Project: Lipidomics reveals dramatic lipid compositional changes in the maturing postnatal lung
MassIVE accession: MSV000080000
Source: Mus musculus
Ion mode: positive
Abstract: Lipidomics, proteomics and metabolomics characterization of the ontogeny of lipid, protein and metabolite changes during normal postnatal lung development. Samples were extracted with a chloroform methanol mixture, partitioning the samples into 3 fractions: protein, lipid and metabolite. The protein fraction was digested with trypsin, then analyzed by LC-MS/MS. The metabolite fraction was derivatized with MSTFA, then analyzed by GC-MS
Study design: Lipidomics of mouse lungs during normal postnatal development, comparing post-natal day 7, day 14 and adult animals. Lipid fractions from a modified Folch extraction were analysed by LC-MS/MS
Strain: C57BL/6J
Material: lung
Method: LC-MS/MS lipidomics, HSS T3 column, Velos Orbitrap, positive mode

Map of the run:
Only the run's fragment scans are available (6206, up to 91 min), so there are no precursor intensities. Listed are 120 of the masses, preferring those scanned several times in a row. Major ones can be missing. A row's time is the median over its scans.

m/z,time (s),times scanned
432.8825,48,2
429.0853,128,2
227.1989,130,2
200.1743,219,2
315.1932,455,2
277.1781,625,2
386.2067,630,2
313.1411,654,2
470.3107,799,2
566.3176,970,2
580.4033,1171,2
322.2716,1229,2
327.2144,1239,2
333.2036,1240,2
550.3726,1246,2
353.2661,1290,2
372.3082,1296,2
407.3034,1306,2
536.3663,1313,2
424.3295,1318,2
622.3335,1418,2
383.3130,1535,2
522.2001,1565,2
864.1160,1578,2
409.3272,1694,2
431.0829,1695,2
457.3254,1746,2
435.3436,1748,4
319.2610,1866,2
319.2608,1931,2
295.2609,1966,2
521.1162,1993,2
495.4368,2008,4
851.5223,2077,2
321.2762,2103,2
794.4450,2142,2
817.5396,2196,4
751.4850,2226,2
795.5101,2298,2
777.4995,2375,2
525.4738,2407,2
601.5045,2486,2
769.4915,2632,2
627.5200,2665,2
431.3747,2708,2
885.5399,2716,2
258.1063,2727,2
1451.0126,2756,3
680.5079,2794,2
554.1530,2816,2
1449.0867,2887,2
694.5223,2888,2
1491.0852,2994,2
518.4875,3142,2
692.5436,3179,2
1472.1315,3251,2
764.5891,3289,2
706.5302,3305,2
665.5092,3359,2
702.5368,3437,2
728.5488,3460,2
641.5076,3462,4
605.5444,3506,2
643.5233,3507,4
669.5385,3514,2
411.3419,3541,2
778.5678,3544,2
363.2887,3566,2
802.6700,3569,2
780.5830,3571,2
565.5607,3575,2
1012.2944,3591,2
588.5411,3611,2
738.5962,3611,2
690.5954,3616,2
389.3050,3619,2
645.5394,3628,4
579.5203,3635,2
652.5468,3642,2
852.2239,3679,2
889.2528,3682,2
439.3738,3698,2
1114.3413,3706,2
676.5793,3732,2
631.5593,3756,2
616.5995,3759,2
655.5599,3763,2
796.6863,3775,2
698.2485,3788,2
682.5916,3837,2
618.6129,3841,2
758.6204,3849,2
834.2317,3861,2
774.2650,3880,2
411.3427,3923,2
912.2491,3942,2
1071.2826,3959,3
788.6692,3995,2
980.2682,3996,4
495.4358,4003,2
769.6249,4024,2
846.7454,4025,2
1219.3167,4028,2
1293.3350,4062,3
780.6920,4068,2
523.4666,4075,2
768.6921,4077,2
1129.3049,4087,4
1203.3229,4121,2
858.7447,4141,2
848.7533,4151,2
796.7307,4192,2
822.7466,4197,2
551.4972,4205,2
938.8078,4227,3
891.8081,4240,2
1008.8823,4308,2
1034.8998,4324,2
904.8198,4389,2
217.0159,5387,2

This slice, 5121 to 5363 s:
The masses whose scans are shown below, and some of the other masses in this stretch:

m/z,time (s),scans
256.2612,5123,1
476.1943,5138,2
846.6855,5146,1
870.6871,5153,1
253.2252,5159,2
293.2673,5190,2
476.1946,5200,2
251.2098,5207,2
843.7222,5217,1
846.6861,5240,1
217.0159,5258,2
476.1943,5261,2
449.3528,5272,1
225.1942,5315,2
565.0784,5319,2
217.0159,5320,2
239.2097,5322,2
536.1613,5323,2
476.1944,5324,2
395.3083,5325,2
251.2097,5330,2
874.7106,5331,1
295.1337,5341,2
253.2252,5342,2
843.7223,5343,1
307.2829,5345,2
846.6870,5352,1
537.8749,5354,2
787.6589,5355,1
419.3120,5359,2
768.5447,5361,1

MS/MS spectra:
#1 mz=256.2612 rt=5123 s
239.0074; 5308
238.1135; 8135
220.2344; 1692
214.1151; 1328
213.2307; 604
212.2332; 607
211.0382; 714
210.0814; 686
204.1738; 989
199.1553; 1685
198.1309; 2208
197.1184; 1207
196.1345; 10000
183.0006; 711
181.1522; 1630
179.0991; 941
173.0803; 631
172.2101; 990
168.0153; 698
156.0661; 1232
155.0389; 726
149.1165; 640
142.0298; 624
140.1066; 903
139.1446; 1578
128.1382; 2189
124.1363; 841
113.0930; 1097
Tentative composition C16H34NO+. Some main peaks are unassigned, so the spectrum may be mixed.

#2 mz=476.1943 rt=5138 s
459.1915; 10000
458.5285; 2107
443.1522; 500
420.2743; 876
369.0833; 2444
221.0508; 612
Likely siloxane background ion. This scan alone may not settle the call. Estimated probability 0.93.

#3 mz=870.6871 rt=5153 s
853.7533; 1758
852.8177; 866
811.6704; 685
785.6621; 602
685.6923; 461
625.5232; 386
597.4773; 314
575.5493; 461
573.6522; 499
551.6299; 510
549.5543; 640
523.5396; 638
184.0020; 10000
Tentative composition C50H97NO8P+. Estimated probability 0.56.
Assigned peaks: 575.5493: C35H76O3P+; 549.5543: C37H73O2+; 523.5396: C35H71O2+

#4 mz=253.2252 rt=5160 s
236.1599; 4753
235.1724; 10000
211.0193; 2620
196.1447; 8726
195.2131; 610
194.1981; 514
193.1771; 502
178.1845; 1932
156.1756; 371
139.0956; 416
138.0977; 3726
The ion is C15H29N2O+. This scan alone may not settle the call. Some main peaks are unassigned, so the spectrum may be mixed.

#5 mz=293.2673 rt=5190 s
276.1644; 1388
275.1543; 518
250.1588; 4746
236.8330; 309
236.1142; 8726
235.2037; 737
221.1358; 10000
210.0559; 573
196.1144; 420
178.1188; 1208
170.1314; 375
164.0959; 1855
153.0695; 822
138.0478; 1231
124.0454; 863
The ion is C17H33N4+. This scan alone may not settle the call. Some main peaks are unassigned, so the spectrum may be mixed.

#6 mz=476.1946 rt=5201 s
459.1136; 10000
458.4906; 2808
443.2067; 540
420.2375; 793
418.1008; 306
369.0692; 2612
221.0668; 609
Likely siloxane background ion. This scan alone may not settle the call. Estimated probability 0.93.

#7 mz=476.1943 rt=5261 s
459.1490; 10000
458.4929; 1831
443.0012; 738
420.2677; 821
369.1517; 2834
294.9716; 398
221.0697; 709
Likely siloxane background ion. This scan alone may not settle the call. Estimated probability 0.93.

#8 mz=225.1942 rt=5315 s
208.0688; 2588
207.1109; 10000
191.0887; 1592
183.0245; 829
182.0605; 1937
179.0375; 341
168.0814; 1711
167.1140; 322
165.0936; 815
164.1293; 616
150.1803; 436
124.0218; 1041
The ion is C13H25N2O+. This scan alone may not settle the call. Some main peaks are unassigned, so the spectrum may be mixed.

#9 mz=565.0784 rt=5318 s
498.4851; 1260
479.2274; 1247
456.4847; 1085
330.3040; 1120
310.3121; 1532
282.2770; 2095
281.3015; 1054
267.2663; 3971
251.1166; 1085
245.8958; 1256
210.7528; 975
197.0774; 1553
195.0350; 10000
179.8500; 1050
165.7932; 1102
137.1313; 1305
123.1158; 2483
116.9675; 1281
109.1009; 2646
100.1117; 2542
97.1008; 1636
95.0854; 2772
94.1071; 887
[M+H]+ of C16H26N2O16P2; a weak lead is dTDP-D-glucose, Cc1cn(C2CC(O)C(COP(=O)(O)OP(=O)(O)OC3OC(CO)C(O)C(O)C3O)O2)c(=O)[nH]c1=O or something close to it. This scan alone may not settle the call. Estimated probability 0.50.
Assigned peaks: 245.8958: C2O10P2+•; 137.1313: C10H17+; 123.1158: C9H15+; 109.1009: C8H13+; 100.1117: C6H14N+; 97.1008: C7H13+; 95.0854: C7H11+

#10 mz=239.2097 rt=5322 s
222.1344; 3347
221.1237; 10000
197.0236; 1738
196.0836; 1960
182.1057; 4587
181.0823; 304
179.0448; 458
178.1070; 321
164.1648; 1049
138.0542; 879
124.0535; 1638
The ion is C14H27N2O+. This scan alone may not settle the call. Some main peaks are unassigned, so the spectrum may be mixed.

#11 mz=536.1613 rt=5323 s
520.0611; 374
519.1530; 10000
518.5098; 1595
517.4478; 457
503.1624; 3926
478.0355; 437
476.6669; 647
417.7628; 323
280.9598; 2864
Likely siloxane background ion. This scan alone may not settle the call. Estimated probability 0.93.

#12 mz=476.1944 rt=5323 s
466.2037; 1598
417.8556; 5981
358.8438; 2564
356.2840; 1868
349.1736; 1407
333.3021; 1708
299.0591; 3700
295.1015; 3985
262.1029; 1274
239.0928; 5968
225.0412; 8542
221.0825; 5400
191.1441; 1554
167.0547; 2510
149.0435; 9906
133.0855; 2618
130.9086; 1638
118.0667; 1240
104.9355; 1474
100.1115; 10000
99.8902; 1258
Likely siloxane background ion. Estimated probability 0.95.

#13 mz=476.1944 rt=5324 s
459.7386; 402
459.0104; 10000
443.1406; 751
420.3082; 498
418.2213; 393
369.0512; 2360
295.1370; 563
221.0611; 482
Likely siloxane background ion. This scan alone may not settle the call. Estimated probability 0.93.

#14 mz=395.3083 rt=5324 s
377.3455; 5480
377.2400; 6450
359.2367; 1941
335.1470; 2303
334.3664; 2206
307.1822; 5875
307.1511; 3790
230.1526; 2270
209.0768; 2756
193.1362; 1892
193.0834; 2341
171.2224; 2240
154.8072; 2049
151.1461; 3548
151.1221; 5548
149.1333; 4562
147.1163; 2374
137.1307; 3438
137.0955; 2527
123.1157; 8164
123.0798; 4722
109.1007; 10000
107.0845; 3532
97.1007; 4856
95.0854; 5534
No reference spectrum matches. No confident formula. Fragments with one fitting formula: 151.1221 C9H15N2+, 147.1163 C11H15+, 137.0955 C9H13O+, 123.1157 C9H15+, 109.1007 C8H13+, 107.0845 C8H11+, 97.1007 C7H13+, 95.0854 C7H11+.

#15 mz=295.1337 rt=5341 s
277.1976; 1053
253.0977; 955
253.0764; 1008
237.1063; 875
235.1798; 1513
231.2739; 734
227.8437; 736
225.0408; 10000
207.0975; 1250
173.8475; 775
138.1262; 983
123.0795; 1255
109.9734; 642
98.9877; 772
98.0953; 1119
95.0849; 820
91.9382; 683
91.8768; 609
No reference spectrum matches. No confident formula. Fragments with one fitting formula: 95.0849 C7H11+.

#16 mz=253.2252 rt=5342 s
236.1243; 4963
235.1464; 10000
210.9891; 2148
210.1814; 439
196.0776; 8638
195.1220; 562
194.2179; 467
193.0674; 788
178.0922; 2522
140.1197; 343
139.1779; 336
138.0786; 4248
The ion is C15H29N2O+. This scan alone may not settle the call. Some main peaks are unassigned, so the spectrum may be mixed.

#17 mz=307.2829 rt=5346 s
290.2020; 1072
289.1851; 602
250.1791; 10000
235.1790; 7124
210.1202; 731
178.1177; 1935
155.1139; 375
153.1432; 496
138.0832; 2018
The ion is C18H35N4+. This scan alone may not settle the call. Some main peaks are unassigned, so the spectrum may be mixed.

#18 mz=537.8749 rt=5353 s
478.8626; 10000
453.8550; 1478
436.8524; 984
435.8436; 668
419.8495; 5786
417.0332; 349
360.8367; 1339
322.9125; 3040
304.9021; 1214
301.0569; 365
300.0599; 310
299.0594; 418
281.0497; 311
Likely inorganic or metal-containing ion. Estimated probability 0.80.

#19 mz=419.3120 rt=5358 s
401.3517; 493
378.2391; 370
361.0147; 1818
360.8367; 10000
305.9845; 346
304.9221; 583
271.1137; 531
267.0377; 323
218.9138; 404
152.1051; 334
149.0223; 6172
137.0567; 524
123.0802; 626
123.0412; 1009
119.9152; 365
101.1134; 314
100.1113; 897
Tentative composition C26H43O4+.

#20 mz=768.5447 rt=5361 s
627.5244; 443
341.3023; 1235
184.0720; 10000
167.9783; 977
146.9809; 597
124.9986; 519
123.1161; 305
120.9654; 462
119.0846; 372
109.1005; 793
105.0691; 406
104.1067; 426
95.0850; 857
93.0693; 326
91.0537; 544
Tentative composition C43H79NO8P+.
Assigned peaks: 341.3023: C21H41O3+; 184.0720: C5H15NO4P+; 124.9986: C2H6O4P+; 109.1005: C8H13+; 105.0691: C8H9+; 104.1067: C5H14NO+; 95.0850: C7H11+; 91.0537: C7H7+

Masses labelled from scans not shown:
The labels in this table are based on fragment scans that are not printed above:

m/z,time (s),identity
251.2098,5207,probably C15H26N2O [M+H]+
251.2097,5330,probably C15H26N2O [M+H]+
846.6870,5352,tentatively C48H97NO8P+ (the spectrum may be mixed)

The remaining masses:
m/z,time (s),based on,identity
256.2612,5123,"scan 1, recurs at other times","tentatively C16H34NO+ (the spectrum may be mixed) (perhaps background, or a peak's tail)"
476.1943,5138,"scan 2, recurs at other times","probably a siloxane background ion (perhaps background, or a peak's tail)"
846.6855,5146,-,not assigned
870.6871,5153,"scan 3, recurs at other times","tentatively C50H97NO8P+ (perhaps background, or a peak's tail)"
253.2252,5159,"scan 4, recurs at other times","probably C15H29N2O+ (the spectrum may be mixed) (perhaps background, or a peak's tail)"
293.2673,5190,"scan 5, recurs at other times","probably C17H33N4+ (the spectrum may be mixed) (perhaps background, or a peak's tail)"
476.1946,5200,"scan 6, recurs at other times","probably a siloxane background ion (perhaps background, or a peak's tail)"
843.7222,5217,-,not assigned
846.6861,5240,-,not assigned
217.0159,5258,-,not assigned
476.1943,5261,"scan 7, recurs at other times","probably a siloxane background ion (perhaps background, or a peak's tail)"
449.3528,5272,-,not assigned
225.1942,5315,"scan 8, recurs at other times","probably C13H25N2O+ (the spectrum may be mixed) (perhaps background, or a peak's tail)"
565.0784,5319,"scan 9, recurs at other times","tentatively dTDP-D-glucose or an isomer, C16H26N2O16P2 [M+H]+ (perhaps background, or a peak's tail)"
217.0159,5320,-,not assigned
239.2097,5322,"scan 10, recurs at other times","probably C14H27N2O+ (the spectrum may be mixed) (perhaps background, or a peak's tail)"
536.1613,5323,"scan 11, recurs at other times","probably a siloxane background ion (perhaps background, or a peak's tail)"
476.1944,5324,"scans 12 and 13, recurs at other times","probably a siloxane background ion (perhaps background, or a peak's tail)"
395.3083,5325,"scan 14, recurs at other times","not assigned (perhaps background, or a peak's tail)"
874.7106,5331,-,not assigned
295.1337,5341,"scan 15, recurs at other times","not assigned (perhaps background, or a peak's tail)"
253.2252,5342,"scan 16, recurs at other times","probably C15H29N2O+ (the spectrum may be mixed) (perhaps background, or a peak's tail)"
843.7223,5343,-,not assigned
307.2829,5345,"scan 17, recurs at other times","probably C18H35N4+ (the spectrum may be mixed) (perhaps background, or a peak's tail)"
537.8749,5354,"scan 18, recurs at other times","probably an inorganic or metal-containing ion (perhaps background, or a peak's tail)"
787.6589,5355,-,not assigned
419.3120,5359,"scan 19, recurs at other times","tentatively C26H43O4+ (perhaps background, or a peak's tail)"
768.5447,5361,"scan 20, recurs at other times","tentatively C43H79NO8P+ (perhaps background, or a peak's tail)"